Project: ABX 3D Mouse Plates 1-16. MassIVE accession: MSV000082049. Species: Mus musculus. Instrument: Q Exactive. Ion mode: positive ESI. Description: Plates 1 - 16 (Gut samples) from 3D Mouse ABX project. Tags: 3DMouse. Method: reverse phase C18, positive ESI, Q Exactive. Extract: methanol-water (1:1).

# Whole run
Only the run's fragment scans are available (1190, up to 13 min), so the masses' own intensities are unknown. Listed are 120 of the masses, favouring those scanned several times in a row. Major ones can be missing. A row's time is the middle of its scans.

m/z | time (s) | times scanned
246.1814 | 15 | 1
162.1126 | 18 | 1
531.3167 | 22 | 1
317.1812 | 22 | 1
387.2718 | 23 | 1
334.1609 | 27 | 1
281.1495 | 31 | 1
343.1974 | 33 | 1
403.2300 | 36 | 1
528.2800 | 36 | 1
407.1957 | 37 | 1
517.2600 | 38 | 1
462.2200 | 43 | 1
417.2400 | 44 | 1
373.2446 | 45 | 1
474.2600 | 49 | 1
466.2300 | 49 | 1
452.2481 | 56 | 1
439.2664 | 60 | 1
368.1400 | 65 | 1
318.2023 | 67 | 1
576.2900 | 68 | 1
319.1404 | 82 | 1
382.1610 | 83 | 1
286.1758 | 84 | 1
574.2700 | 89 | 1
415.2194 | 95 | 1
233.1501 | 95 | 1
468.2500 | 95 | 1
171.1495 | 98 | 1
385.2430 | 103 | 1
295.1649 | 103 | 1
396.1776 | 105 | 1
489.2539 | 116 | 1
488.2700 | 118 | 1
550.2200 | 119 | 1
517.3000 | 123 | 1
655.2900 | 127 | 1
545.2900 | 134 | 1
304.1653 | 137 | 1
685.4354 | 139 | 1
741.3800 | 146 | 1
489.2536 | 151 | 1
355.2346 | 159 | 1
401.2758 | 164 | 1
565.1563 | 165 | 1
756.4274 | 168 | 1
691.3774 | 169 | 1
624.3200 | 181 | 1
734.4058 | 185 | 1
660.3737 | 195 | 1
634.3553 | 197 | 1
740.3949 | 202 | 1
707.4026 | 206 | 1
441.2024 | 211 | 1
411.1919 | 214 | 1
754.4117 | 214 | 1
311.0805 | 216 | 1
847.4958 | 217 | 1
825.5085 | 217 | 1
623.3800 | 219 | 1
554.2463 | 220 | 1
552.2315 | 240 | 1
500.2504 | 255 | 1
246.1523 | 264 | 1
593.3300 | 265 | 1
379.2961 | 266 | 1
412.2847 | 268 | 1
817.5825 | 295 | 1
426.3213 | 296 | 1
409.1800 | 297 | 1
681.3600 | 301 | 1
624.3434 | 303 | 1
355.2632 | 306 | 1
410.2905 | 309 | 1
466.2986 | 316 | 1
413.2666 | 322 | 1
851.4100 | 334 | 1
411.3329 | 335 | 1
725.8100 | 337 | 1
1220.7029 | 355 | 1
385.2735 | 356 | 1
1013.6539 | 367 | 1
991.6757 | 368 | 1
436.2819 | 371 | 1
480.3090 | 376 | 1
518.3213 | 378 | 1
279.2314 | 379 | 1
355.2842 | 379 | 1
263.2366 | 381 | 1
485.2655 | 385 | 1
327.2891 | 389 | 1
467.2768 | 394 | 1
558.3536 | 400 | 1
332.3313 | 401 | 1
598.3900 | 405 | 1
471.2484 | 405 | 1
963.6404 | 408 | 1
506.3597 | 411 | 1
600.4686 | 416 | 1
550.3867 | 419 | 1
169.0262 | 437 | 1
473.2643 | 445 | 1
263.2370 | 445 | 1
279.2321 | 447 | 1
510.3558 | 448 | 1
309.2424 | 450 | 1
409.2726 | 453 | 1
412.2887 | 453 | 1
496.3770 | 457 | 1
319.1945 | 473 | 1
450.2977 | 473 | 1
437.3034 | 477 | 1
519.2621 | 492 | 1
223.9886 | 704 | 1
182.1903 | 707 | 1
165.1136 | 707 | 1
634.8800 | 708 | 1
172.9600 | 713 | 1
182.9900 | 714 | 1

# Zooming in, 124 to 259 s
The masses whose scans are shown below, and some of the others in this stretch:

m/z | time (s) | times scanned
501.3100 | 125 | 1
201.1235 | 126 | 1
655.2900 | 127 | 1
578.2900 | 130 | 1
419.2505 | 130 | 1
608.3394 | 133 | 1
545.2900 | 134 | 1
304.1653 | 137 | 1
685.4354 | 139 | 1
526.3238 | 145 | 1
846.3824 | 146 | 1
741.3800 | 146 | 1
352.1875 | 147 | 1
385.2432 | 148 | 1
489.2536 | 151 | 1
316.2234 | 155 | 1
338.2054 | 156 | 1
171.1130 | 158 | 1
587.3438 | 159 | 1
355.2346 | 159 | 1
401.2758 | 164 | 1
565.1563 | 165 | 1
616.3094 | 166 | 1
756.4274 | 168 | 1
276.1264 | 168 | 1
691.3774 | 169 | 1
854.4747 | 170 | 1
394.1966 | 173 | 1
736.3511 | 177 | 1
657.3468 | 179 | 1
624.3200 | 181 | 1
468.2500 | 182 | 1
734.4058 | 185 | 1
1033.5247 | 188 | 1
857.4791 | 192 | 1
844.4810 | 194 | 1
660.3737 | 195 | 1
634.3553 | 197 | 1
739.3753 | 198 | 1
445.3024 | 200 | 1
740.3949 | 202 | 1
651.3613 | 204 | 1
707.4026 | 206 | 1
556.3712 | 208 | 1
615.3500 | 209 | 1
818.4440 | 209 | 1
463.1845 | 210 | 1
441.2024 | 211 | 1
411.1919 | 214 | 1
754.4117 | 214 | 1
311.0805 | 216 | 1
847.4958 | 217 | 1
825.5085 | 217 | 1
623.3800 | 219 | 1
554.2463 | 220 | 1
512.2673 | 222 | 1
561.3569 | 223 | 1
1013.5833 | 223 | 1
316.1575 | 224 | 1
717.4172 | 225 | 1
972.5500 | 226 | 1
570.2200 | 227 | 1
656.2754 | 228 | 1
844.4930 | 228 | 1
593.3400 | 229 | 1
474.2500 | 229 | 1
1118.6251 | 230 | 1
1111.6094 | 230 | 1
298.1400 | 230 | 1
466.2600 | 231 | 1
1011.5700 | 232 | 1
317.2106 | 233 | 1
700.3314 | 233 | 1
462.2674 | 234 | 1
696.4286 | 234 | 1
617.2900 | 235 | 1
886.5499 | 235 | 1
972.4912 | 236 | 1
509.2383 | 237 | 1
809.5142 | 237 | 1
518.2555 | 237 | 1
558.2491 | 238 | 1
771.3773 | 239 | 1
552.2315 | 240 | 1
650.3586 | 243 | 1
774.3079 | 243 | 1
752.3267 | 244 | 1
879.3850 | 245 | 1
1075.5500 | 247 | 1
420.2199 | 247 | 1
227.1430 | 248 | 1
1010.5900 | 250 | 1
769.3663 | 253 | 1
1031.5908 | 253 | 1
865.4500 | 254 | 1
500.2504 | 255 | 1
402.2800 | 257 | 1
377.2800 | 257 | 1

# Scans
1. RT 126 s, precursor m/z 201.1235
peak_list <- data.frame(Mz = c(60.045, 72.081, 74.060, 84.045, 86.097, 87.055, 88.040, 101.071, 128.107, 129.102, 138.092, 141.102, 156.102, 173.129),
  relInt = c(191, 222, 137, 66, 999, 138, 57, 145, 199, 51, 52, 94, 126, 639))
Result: The ion is C9H17N2O3+. Estimated probability 1.00. Class: Carboxylic acids and derivatives.
Peak formulas, by exact mass:
  m/z 60.045 C2H6NO+
  m/z 72.081 C4H10N+
  m/z 74.060 C3H8NO+
  m/z 84.045 C4H6NO+
  m/z 86.097 C5H12N+
  m/z 87.055 C3H7N2O+
  m/z 88.040 C3H6NO2+
  m/z 101.071 C4H9N2O+
  m/z 128.107 C7H14NO+ (loss of C2H3NO2)
  m/z 138.092 C8H12NO+ (loss of CH5NO2)
  m/z 141.102 C7H13N2O+ (loss of C2H4O2)
  m/z 156.102 C8H14NO2+ (loss of CH3NO)
  m/z 173.129 C8H17N2O2+ (loss of CO)

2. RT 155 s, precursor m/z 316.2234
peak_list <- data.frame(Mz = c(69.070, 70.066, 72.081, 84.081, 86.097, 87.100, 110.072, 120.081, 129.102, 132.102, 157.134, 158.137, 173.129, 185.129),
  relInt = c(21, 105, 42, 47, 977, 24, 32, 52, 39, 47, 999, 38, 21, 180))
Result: C15H30N3O4+; most likely C15H29N3O4 as [M+H]+. No structure assigned. Estimated probability 1.00.
Chance of each structure for C15H29N3O4 [M+H]+:
  Ala-Ile-Ile, CCC(C)C(NC(=O)C(NC(=O)C(C)N)C(C)CC)C(=O)O, p=8%
  Ala-Ile-Leu, CCC(C)C(NC(=O)C(C)N)C(=O)NC(CC(C)C)C(=O)O, p=6%
  Ala-Leu-Ile, CCC(C)C(NC(=O)C(CC(C)C)NC(=O)C(C)N)C(=O)O, p=5%
  Ala-Leu-Leu, CC(C)CC(NC(=O)C(CC(C)C)NC(=O)C(C)N)C(=O)O, p=3%
  other, p=78%
Peak formulas, by exact mass:
  m/z 70.066 C4H8N+
  m/z 72.081 C4H10N+
  m/z 84.081 C5H10N+
  m/z 86.097 C5H12N+
  m/z 120.081 C8H10N+
  m/z 132.102 C6H14NO2+
  m/z 157.134 C8H17N2O+
  m/z 185.129 C9H17N2O2+

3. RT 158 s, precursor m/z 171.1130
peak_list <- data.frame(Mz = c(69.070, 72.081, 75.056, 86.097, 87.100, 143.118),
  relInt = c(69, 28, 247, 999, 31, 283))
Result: The ion is C8H15N2O2+. Estimated probability 1.00. Class: Carboxylic acids and derivatives.
Peak formulas, by exact mass:
  m/z 69.070 C5H9+
  m/z 75.056 C2H7N2O+ (loss of C6H8O)
  m/z 86.097 C5H12N+ (loss of C3H3NO2)
  m/z 143.118 C7H15N2O+ (loss of CO)

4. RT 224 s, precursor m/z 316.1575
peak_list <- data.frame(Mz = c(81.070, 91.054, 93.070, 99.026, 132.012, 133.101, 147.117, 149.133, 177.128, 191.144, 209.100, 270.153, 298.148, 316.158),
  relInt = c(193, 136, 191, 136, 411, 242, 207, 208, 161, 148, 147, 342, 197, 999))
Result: C15H26NO4S+; most likely C15H25NO4S as [M+H]+. No structure assigned. Estimated probability 0.78. Class: Carboxylic acids and derivatives.
Chance of each structure for C15H25NO4S [M+H]+:
  O=C(O)CCCCCCC=CCCC1NC(C(=O)O)CS1 (in silico), p=11%
  other, p=89%
Peak formulas, by exact mass:
  m/z 81.070 C6H9+
  m/z 91.054 C7H7+
  m/z 93.070 C7H9+
  m/z 99.026 C5H7S+
  m/z 132.012 C4H6NO2S+
  m/z 133.101 C10H13+
  m/z 147.117 C11H15+
  m/z 149.133 C11H17+
  m/z 177.128 C12H17O+
  m/z 191.144 C13H19O+
  m/z 209.100 C12H17OS+
  m/z 270.153 C14H24NO2S+ (loss of CH2O2)
  m/z 298.148 C15H24NO3S+ (loss of H2O)
  m/z 316.158 C15H26NO4S+ precursor

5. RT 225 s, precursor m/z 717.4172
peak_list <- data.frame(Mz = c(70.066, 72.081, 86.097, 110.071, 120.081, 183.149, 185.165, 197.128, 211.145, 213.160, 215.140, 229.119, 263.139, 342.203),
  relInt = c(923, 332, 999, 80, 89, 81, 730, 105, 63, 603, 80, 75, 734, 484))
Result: C36H57N6O9+; most likely C36H56N6O9 as [M+H]+. No structure assigned. Estimated probability 0.96. Class: Carboxylic acids and derivatives.
Chance of each structure for C36H56N6O9 [M+H]+:
  CCC(C)C(N)C(=O)NC(C(=O)NC(CCC(=O)O)C(=O)NC(C(=O)N1CCCC1C(=O)NC(Cc1ccccc1)C(=O)O)C(C)CC)C(C)C (in silico), p=10%
  other, p=90%
Peak formulas, by exact mass:
  m/z 70.066 C4H8N+
  m/z 72.081 C4H10N+
  m/z 86.097 C5H12N+
  m/z 110.071 C5H8N3+
  m/z 120.081 C8H10N+
  m/z 183.149 C10H19N2O+
  m/z 185.165 C10H21N2O+
  m/z 197.128 C10H17N2O2+
  m/z 211.145 C11H19N2O2+
  m/z 213.160 C11H21N2O2+
  m/z 215.140 C10H19N2O3+
  m/z 263.139 C14H19N2O3+
  m/z 342.203 C16H28N3O5+

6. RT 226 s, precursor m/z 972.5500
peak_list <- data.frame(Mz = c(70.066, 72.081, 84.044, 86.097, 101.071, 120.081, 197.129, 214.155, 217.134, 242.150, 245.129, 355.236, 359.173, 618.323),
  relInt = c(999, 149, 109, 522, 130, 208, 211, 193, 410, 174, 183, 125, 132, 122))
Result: C46H74N11O12+; most likely C46H73N11O12 as [M+H]+. No structure assigned. Estimated probability 0.92. Class: Polypeptides.
Peak formulas, by exact mass:
  m/z 70.066 C4H8N+
  m/z 72.081 C4H10N+
  m/z 84.044 C4H6NO+
  m/z 86.097 C5H12N+
  m/z 101.071 C4H9N2O+
  m/z 120.081 C8H10N+
  m/z 197.129 C10H17N2O2+
  m/z 214.155 C10H20N3O2+
  m/z 217.134 C13H17N2O+
  m/z 242.150 C11H20N3O3+
  m/z 245.129 C14H17N2O2+

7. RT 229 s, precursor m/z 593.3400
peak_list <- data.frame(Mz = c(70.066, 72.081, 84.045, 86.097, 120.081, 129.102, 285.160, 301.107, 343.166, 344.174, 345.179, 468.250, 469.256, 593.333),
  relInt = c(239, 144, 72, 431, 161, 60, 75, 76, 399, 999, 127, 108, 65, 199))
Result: By mass alone: 120.081 C8H10N+, 86.097 C5H12N+, 84.045 C4H6NO+, 72.081 C4H10N+, 70.066 C4H8N+. Formula: undetermined. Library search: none.

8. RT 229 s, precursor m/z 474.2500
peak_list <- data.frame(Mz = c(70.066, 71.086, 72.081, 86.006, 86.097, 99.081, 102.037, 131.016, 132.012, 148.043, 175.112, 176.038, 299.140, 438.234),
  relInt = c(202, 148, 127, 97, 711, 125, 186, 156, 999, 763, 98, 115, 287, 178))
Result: C23H40NO7S+; most likely C23H39NO7S as [M+H]+. No structure assigned. Estimated probability 0.81.
Peak formulas, by exact mass:
  m/z 70.066 C4H8N+
  m/z 71.086 C5H11+
  m/z 72.081 C4H10N+
  m/z 86.006 C3H4NS+
  m/z 86.097 C5H12N+
  m/z 99.081 C6H11O+
  m/z 102.037 C4H8NS+
  m/z 131.016 C5H7O2S+
  m/z 132.012 C4H6NO2S+
  m/z 148.043 C5H10NO2S+
  m/z 175.112 C12H15O+
  m/z 176.038 C6H10NO3S+

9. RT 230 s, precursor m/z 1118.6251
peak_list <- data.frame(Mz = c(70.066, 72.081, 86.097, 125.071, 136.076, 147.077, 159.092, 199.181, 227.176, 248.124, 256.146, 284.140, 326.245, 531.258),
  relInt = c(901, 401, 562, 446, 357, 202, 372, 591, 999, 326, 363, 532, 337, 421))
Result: C56H84N11O13+; most likely C56H83N11O13 as [M+H]+. No structure assigned. Estimated probability 0.74. Class: Polypeptides.
Chance of each structure for C56H83N11O13 [M+H]+:
  CC(C)CC(N)C(=O)NC(CC(C)C)C(=O)NC(C(=O)NC(C(=O)NC(Cc1ccc(O)cc1)C(=O)N1CCCC1C(=O)NC(Cc1c[nH]c2ccccc12)C(=O)NC(C(=O)NC(CCC(N)=O)C(=O)O)C(C)O)C(C)C)C(C)C (in silico), p=16%
  other, p=84%
Peak formulas, by exact mass:
  m/z 70.066 C4H8N+
  m/z 72.081 C4H10N+
  m/z 86.097 C5H12N+
  m/z 125.071 C6H9N2O+
  m/z 136.076 C8H10NO+
  m/z 147.077 C5H11N2O3+
  m/z 159.092 C10H11N2+
  m/z 199.181 C11H23N2O+
  m/z 227.176 C12H23N2O2+
  m/z 248.124 C9H18N3O5+
  m/z 256.146 C15H18N3O+
  m/z 284.140 C16H18N3O2+
  m/z 326.245 C17H32N3O3+

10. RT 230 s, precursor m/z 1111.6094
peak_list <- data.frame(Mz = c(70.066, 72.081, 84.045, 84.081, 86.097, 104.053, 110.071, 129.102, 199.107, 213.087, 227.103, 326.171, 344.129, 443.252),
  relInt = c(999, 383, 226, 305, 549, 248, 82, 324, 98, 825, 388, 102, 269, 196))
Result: By mass alone: 110.071 C5H8N3+, 86.097 C5H12N+, 84.081 C5H10N+, 84.045 C4H6NO+, 72.081 C4H10N+, 70.066 C4H8N+. Formula: undetermined. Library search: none.

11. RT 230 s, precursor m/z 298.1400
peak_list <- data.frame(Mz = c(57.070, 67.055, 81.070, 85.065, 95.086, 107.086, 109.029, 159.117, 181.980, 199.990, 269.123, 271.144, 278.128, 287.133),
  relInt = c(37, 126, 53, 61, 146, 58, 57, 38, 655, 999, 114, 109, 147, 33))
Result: By mass alone: 109.029 C6H5O2+, 107.086 C8H11+, 95.086 C7H11+, 85.065 C5H9O+, 81.070 C6H9+, 67.055 C5H7+. Formula: undetermined. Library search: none.

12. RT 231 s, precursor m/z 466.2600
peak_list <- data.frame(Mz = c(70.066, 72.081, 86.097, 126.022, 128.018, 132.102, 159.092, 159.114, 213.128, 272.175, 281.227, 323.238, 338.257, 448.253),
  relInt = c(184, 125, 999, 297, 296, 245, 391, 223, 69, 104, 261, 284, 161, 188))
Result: Ion formula probably C28H36NO5+. The call may need more than this one scan. Estimated probability 0.65.
Peak formulas, by exact mass:
  m/z 70.066 C4H8N+
  m/z 72.081 C4H10N+
  m/z 86.097 C5H12N+
  m/z 132.102 C6H14NO2+
  m/z 213.128 C15H17O+
  m/z 281.227 C21H29+
  m/z 323.238 C23H31O+

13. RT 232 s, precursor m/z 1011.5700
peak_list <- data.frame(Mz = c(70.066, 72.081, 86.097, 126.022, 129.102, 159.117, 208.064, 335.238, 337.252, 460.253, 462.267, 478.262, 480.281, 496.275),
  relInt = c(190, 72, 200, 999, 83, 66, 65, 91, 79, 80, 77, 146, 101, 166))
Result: By mass alone: 159.117 C12H15+, 86.097 C5H12N+, 72.081 C4H10N+, 70.066 C4H8N+. Formula: undetermined. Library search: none.

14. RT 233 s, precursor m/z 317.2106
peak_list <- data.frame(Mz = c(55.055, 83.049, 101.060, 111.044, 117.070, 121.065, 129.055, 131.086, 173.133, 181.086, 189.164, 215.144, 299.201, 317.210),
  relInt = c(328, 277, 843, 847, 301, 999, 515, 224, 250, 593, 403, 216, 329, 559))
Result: Mass differences fit H2O to 299.201. By mass alone: 173.133 C13H17+, 131.086 C10H11+, 129.055 C6H9O3+, 121.065 C8H9O+, 117.070 C9H9+, 111.044 C6H7O2+, 101.060 C5H9O2+, 83.049 C5H7O+, 55.055 C4H7+. Formula: undetermined. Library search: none.

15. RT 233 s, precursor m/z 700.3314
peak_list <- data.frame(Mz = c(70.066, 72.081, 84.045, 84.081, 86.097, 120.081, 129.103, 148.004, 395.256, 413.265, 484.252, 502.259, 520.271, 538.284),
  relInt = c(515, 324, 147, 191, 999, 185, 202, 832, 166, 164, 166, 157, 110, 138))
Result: By mass alone: 120.081 C8H10N+, 86.097 C5H12N+, 84.081 C5H10N+, 84.045 C4H6NO+, 72.081 C4H10N+, 70.066 C4H8N+. Formula: undetermined. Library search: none.

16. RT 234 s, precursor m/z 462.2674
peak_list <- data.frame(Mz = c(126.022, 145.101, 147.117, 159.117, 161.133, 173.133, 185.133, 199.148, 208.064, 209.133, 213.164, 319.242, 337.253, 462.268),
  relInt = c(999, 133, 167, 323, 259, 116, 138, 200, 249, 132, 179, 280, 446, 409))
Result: Ion formula probably C26H40NO4S+. Estimated probability 0.64.
Peak formulas, by exact mass:
  m/z 126.022 C2H8NO3S+
  m/z 145.101 C11H13+
  m/z 147.117 C11H15+
  m/z 159.117 C12H15+
  m/z 161.133 C12H17+
  m/z 173.133 C13H17+
  m/z 185.133 C14H17+
  m/z 199.148 C15H19+
  m/z 208.064 C7H14NO4S+
  m/z 209.133 C16H17+
  m/z 213.164 C16H21+
  m/z 319.242 C24H31+
  m/z 337.253 C24H33O+
  m/z 462.268 C26H40NO4S+ precursor

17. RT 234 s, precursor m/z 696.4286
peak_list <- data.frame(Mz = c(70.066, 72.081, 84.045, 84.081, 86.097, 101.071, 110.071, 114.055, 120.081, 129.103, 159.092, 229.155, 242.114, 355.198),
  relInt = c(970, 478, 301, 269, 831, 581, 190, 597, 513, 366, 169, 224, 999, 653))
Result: Ion formula probably C33H58N7O9+. Estimated probability 0.69.
Peak formulas, by exact mass:
  m/z 70.066 C4H8N+
  m/z 72.081 C4H10N+
  m/z 84.045 C4H6NO+
  m/z 84.081 C5H10N+
  m/z 86.097 C5H12N+
  m/z 101.071 C4H9N2O+
  m/z 110.071 C5H8N3+
  m/z 114.055 C5H8NO2+
  m/z 120.081 C8H10N+
  m/z 159.092 C10H11N2+
  m/z 229.155 C11H21N2O3+
  m/z 242.114 C10H16N3O4+

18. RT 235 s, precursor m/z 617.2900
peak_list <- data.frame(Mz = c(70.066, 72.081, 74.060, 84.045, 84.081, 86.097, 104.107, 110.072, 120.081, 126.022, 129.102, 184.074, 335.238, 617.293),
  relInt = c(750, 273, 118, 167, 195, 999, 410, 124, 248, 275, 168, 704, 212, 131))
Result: By mass alone: 120.081 C8H10N+, 104.107 C5H14NO+, 86.097 C5H12N+, 84.081 C5H10N+, 84.045 C4H6NO+, 74.060 C3H8NO+, 72.081 C4H10N+, 70.066 C4H8N+. Formula: undetermined. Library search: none.

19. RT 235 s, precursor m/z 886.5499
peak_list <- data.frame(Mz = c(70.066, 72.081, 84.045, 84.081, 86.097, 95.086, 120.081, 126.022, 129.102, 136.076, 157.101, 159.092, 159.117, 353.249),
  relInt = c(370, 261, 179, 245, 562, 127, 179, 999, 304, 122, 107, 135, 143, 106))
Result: By mass alone: 159.117 C12H15+, 159.092 C10H11N2+, 157.101 C12H13+, 136.076 C8H10NO+, 120.081 C8H10N+, 95.086 C7H11+, 86.097 C5H12N+, 84.081 C5H10N+, 84.045 C4H6NO+, 72.081 C4H10N+, 70.066 C4H8N+. Formula: undetermined. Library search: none.

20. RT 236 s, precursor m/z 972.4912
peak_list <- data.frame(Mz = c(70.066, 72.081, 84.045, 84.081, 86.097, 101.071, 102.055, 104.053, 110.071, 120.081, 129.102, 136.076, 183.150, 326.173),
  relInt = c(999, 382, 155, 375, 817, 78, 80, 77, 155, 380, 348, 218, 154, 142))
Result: C50H67N8O12+; most likely C50H66N8O12 as [M+H]+. No structure assigned. The selected precursor is its M+1 isotope peak. Estimated probability 0.71.

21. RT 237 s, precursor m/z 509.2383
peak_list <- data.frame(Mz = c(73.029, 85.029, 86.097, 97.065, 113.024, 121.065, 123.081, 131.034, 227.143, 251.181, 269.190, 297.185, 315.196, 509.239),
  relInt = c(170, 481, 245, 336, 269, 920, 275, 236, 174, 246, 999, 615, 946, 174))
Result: By mass alone: 131.034 C5H7O4+, 123.081 C8H11O+, 121.065 C8H9O+, 113.024 C5H5O3+, 97.065 C6H9O+, 86.097 C5H12N+, 85.029 C4H5O2+, 73.029 C3H5O2+. Formula: undetermined. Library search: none.

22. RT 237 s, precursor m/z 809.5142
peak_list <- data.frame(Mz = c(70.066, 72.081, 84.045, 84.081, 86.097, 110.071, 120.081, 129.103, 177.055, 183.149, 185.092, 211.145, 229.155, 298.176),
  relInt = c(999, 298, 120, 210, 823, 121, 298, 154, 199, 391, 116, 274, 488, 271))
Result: [M+H]+ of C39H68N8O10; a weak lead is CCC(C)C(NC(=O)C(N)CO)C(=O)NC(C(=O)N1CCCC1C(=O)NCC(=O)NC(CC(C)C)C(=O)N1CCCC1C(=O)NC(CC(C)C)C(=O)O)C(C)CC or something close to it. Estimated probability 0.51.
Peak formulas, by exact mass:
  m/z 70.066 C4H8N+
  m/z 72.081 C4H10N+
  m/z 84.045 C4H6NO+
  m/z 84.081 C5H10N+
  m/z 86.097 C5H12N+
  m/z 110.071 C5H8N3+
  m/z 120.081 C8H10N+
  m/z 177.055 C10H9O3+
  m/z 183.149 C10H19N2O+
  m/z 185.092 C8H13N2O3+
  m/z 211.145 C11H19N2O2+
  m/z 229.155 C11H21N2O3+
  m/z 298.176 C14H24N3O4+

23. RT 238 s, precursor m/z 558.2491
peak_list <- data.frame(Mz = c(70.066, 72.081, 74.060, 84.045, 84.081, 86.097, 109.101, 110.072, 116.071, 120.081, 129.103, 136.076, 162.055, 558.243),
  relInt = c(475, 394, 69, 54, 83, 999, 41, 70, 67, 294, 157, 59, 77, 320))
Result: By mass alone: 136.076 C8H10NO+, 120.081 C8H10N+, 116.071 C5H10NO2+, 86.097 C5H12N+, 84.081 C5H10N+, 84.045 C4H6NO+, 74.060 C3H8NO+, 72.081 C4H10N+, 70.066 C4H8N+. Candidate ion formulas, none certain: C21H40N3O14+ 0.27. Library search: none.

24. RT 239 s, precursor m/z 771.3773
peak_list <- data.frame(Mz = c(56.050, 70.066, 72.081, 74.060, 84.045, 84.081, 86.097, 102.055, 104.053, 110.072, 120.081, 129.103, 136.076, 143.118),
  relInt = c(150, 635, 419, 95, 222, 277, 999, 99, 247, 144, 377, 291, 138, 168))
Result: By mass alone: 143.118 C7H15N2O+, 136.076 C8H10NO+, 120.081 C8H10N+, 110.072 C5H8N3+, 102.055 C4H8NO2+, 86.097 C5H12N+, 84.081 C5H10N+, 84.045 C4H6NO+, 74.060 C3H8NO+, 72.081 C4H10N+, 70.066 C4H8N+, 56.050 C3H6N+. Formula: undetermined. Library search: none.

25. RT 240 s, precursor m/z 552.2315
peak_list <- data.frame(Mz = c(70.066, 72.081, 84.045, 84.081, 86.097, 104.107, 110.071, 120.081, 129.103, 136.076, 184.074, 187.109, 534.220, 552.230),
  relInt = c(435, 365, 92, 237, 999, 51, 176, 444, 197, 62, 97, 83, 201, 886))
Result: Mass differences fit H2O to 534.220. Candidate ion formulas, none certain: C27H35N3NaO8+ 0.59; C25H30N9O6+ 0.08. Top candidate: [M+Na]+ of C27H35N3O8. Under C27H35N3NaO8+: assigned ions: 534.220 C27H33N3NaO7+, 187.109 C11H16NaO+, 136.076 C8H10NO+, 120.081 C8H10N+, 110.071 C5H8N3+, 104.107 C5H14NO+, 86.097 C5H12N+, 84.081 C5H10N+, 84.045 C4H6NO+, 72.081 C4H10N+, 70.066 C4H8N+. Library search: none.

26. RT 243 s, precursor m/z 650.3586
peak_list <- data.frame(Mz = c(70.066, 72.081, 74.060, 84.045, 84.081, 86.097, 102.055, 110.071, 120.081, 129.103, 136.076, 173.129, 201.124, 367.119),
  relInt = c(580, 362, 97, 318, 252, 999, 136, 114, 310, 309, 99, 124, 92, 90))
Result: By mass alone: 136.076 C8H10NO+, 120.081 C8H10N+, 110.071 C5H8N3+, 102.055 C4H8NO2+, 86.097 C5H12N+, 84.081 C5H10N+, 84.045 C4H6NO+, 74.060 C3H8NO+, 72.081 C4H10N+, 70.066 C4H8N+. Candidate ion formulas, none certain: C40H48N3O5+ 0.08. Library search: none.

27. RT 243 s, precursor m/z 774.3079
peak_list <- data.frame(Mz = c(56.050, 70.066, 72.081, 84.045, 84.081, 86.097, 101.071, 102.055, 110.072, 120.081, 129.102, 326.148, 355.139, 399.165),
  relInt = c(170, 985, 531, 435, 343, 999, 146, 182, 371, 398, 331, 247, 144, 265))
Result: C36H45N7NaO11+; most likely C36H45N7O11 as [M+Na]+. No structure assigned. This ion alone may not settle the call. Estimated probability 0.75.
Peak formulas, by exact mass:
  m/z 56.050 C3H6N+
  m/z 70.066 C4H8N+
  m/z 72.081 C4H10N+
  m/z 84.045 C4H6NO+
  m/z 84.081 C5H10N+
  m/z 86.097 C5H12N+
  m/z 101.071 C4H9N2O+
  m/z 102.055 C4H8NO2+
  m/z 110.072 C5H8N3+
  m/z 120.081 C8H10N+

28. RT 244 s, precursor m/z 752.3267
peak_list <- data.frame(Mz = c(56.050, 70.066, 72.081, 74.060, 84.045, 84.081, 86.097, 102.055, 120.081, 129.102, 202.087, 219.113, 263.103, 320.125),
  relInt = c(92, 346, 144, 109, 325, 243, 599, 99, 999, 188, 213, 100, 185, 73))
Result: Appears at about the same time as scan 27, and the two masses fit one molecule, C36H45N7O11, as [M+Na]+ there and [M+H]+ here. The ion is then C36H46N7O11+.
Peak formulas, by exact mass:
  m/z 56.050 C3H6N+
  m/z 70.066 C4H8N+
  m/z 72.081 C4H10N+
  m/z 74.060 C3H8NO+
  m/z 84.045 C4H6NO+
  m/z 84.081 C5H10N+
  m/z 86.097 C5H12N+
  m/z 102.055 C4H8NO2+
  m/z 120.081 C8H10N+
  m/z 202.087 C12H12NO2+
  m/z 219.113 C12H15N2O2+
  m/z 263.103 C13H15N2O4+

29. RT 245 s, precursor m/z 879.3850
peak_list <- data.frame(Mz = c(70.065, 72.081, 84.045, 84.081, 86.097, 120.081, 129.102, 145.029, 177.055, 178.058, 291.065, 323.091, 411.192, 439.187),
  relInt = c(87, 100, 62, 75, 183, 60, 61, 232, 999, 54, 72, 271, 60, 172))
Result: By mass alone: 120.081 C8H10N+, 86.097 C5H12N+, 84.081 C5H10N+, 84.045 C4H6NO+, 72.081 C4H10N+, 70.065 C4H8N+. Formula: undetermined. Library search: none.

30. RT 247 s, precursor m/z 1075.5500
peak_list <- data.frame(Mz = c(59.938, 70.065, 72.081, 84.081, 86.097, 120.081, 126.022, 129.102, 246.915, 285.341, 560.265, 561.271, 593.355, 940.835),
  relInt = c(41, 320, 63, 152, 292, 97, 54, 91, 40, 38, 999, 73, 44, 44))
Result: By mass alone: 120.081 C8H10N+, 86.097 C5H12N+, 84.081 C5H10N+, 72.081 C4H10N+, 70.065 C4H8N+. Formula: undetermined. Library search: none.

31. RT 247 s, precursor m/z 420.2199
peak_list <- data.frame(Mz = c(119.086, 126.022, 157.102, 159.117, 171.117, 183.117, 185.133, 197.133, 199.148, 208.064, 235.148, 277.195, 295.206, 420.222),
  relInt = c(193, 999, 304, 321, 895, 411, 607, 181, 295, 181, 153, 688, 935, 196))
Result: Candidate ion formulas, none certain: C23H34NO4S+ 0.80; C26H31ClN3+ 0.16. Top candidate: [M+H]+ of C23H33NO4S. Under C23H34NO4S+: fragments: 295.206 C21H27O+, 277.195 C21H25+, 235.148 C18H19+, 208.064 C7H14NO4S+, 199.148 C15H19+, 197.133 C15H17+, 185.133 C14H17+, 183.117 C14H15+, 171.117 C13H15+, 159.117 C12H15+, 157.102 C12H13+, 126.022 C2H8NO3S+, 119.086 C9H11+. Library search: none. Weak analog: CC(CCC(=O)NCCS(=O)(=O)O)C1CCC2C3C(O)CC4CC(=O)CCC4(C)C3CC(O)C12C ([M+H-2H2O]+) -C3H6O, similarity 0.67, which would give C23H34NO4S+.

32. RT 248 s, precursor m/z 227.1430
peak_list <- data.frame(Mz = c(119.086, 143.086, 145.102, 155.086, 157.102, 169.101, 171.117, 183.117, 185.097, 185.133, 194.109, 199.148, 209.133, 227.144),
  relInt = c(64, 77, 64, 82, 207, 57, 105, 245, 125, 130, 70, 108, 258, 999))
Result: Mass differences fit H2O to 209.133, CO to 199.148, C2H2O to 185.133, C3H6 to 185.097. By mass alone: 171.117 C13H15+, 169.101 C13H13+, 157.102 C12H13+, 155.086 C12H11+, 145.102 C11H13+, 143.086 C11H11+, 119.086 C9H11+. Formula: undetermined. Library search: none.

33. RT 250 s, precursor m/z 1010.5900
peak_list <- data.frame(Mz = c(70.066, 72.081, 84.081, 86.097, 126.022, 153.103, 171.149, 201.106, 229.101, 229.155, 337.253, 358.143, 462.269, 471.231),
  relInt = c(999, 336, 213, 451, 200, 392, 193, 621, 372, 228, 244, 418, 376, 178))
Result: By mass alone: 171.149 C9H19N2O+, 153.103 C8H13N2O+, 86.097 C5H12N+, 84.081 C5H10N+, 72.081 C4H10N+, 70.066 C4H8N+. Formula: undetermined. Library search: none.

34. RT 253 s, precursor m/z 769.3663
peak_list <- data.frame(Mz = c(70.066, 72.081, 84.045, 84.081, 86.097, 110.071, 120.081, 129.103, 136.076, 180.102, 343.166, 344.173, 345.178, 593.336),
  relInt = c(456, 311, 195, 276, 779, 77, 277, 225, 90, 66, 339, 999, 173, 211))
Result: Mass differences fit C6H8O6 to 593.336. By mass alone: 136.076 C8H10NO+, 120.081 C8H10N+, 110.071 C5H8N3+, 86.097 C5H12N+, 84.081 C5H10N+, 84.045 C4H6NO+, 72.081 C4H10N+, 70.066 C4H8N+. Formula: undetermined. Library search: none.

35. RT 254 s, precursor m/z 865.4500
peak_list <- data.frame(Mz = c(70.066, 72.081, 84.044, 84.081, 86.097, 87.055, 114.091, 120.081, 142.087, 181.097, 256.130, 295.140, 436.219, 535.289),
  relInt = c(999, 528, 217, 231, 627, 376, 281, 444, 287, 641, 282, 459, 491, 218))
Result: By mass alone: 142.087 C7H12NO2+, 120.081 C8H10N+, 114.091 C6H12NO+, 87.055 C3H7N2O+, 86.097 C5H12N+, 84.081 C5H10N+, 84.044 C4H6NO+, 72.081 C4H10N+, 70.066 C4H8N+. Formula: undetermined. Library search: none.

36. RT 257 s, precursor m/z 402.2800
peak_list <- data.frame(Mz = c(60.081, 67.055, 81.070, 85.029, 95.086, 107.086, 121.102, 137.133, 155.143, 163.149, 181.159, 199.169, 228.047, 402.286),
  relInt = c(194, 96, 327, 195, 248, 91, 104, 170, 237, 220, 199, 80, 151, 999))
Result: By mass alone: 163.149 C12H19+, 155.143 C10H19O+, 137.133 C10H17+, 121.102 C9H13+, 107.086 C8H11+, 95.086 C7H11+, 85.029 C4H5O2+, 81.070 C6H9+, 67.055 C5H7+, 60.081 C3H10N+. Formula: undetermined. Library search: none.

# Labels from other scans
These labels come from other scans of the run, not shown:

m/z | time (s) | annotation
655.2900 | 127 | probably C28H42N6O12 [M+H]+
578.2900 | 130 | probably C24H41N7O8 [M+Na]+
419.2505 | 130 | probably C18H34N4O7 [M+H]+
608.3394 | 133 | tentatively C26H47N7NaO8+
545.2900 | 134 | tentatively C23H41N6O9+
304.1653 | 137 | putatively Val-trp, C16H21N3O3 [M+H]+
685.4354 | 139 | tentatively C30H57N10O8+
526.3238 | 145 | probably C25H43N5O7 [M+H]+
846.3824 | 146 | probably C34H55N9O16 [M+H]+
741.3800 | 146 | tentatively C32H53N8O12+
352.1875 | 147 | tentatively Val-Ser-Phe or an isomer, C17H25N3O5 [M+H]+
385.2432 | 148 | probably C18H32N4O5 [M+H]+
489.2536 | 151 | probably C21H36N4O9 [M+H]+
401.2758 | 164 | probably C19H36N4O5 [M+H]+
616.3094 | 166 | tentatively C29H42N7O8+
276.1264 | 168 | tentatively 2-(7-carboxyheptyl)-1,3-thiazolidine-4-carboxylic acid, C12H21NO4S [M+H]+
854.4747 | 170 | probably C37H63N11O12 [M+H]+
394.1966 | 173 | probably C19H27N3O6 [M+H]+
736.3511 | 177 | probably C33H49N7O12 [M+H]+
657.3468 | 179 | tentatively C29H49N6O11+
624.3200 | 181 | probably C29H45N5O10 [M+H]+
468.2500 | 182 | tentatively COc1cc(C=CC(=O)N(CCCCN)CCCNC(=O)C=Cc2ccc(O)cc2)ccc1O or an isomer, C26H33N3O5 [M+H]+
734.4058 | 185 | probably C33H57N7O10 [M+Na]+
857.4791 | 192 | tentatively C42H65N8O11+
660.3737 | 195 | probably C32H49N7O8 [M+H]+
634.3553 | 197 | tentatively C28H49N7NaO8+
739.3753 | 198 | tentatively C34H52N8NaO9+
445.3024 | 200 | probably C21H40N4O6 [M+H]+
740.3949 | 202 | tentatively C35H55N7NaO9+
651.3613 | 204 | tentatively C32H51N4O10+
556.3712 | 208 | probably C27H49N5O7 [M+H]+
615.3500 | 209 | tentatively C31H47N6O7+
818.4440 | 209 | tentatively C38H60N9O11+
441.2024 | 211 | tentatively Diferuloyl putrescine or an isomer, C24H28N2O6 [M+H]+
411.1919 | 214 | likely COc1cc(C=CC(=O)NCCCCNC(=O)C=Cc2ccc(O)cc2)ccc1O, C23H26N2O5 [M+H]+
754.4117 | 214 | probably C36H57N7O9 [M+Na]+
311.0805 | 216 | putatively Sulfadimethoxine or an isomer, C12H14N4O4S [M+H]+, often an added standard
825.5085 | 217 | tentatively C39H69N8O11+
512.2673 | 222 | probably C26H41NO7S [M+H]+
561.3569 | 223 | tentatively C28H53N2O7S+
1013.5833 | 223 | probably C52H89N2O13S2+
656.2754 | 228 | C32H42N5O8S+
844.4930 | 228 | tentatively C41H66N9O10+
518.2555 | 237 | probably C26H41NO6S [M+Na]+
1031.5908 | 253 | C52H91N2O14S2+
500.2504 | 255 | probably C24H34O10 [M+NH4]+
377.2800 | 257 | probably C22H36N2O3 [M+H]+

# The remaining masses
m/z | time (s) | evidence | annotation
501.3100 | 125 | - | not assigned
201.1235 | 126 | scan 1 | C9H17N2O3+
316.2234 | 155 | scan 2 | probably C15H29N3O4 [M+H]+
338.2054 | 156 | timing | probably [M+Na]+ of the molecule that gives 316.2234 (C15H29N3O4)
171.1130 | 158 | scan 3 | C8H15N2O2+
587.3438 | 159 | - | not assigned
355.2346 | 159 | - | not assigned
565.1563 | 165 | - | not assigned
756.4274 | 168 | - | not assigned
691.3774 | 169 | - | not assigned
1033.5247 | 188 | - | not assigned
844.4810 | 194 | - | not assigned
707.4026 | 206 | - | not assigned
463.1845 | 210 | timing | probably [M+Na]+ of the molecule that gives 441.2024 (tentatively Diferuloyl putrescine or an isomer)
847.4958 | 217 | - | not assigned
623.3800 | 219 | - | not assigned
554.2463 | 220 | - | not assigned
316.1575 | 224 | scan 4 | probably C15H25NO4S [M+H]+
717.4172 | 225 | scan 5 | probably C36H56N6O9 [M+H]+
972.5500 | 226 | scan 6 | probably C46H73N11O12 [M+H]+
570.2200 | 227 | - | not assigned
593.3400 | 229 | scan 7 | not assigned
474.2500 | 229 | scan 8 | probably C23H39NO7S [M+H]+
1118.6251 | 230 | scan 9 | probably C56H83N11O13 [M+H]+
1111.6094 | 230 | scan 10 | not assigned
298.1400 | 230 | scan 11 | not assigned
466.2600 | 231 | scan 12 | tentatively C28H36NO5+
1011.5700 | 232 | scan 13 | not assigned
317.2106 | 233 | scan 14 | not assigned
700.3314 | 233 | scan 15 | not assigned
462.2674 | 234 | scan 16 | tentatively C26H40NO4S+
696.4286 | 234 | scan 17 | tentatively C33H58N7O9+
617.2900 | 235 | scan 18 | not assigned
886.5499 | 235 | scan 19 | not assigned
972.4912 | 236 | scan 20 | perhaps an isotope peak of C50H67N8O12+
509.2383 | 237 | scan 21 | not assigned
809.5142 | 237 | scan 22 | tentatively CCC(C)C(NC(=O)C(N)CO)C(=O)NC(C(=O)N1CCCC1C(=O)NCC(=O)NC(CC(C)C)C(=O)N1CCCC1C(=O)NC(CC(C)C)C(=O)O)C(C)CC or an isomer, C39H68N8O10 [M+H]+
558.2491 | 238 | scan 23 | not assigned
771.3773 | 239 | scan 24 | not assigned
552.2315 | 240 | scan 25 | not assigned
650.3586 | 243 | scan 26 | not assigned
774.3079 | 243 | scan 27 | probably C36H45N7O11 [M+Na]+
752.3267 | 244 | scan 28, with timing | probably [M+H]+ of the molecule that gives 774.3079 (C36H45N7O11)
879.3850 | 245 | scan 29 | not assigned
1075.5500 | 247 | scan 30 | not assigned
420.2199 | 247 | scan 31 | not assigned
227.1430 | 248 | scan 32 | not assigned
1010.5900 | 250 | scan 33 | not assigned
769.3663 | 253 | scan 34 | not assigned
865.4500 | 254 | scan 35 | not assigned
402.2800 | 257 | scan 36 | not assigned

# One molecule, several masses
- At 155 s, 2 masses probably come from one molecule, C15H29N3O4: 316.2234 [M+H]+ and 338.2054 [M+Na]+.
- At 211 s, 2 masses probably come from one molecule, tentatively Diferuloyl putrescine or an isomer (C24H28N2O6): 441.2024 [M+H]+ and 463.1845 [M+Na]+.
- At 243 s, 2 masses probably come from one molecule, C36H45N7O11: 774.3079 [M+Na]+ and 752.3267 [M+H]+.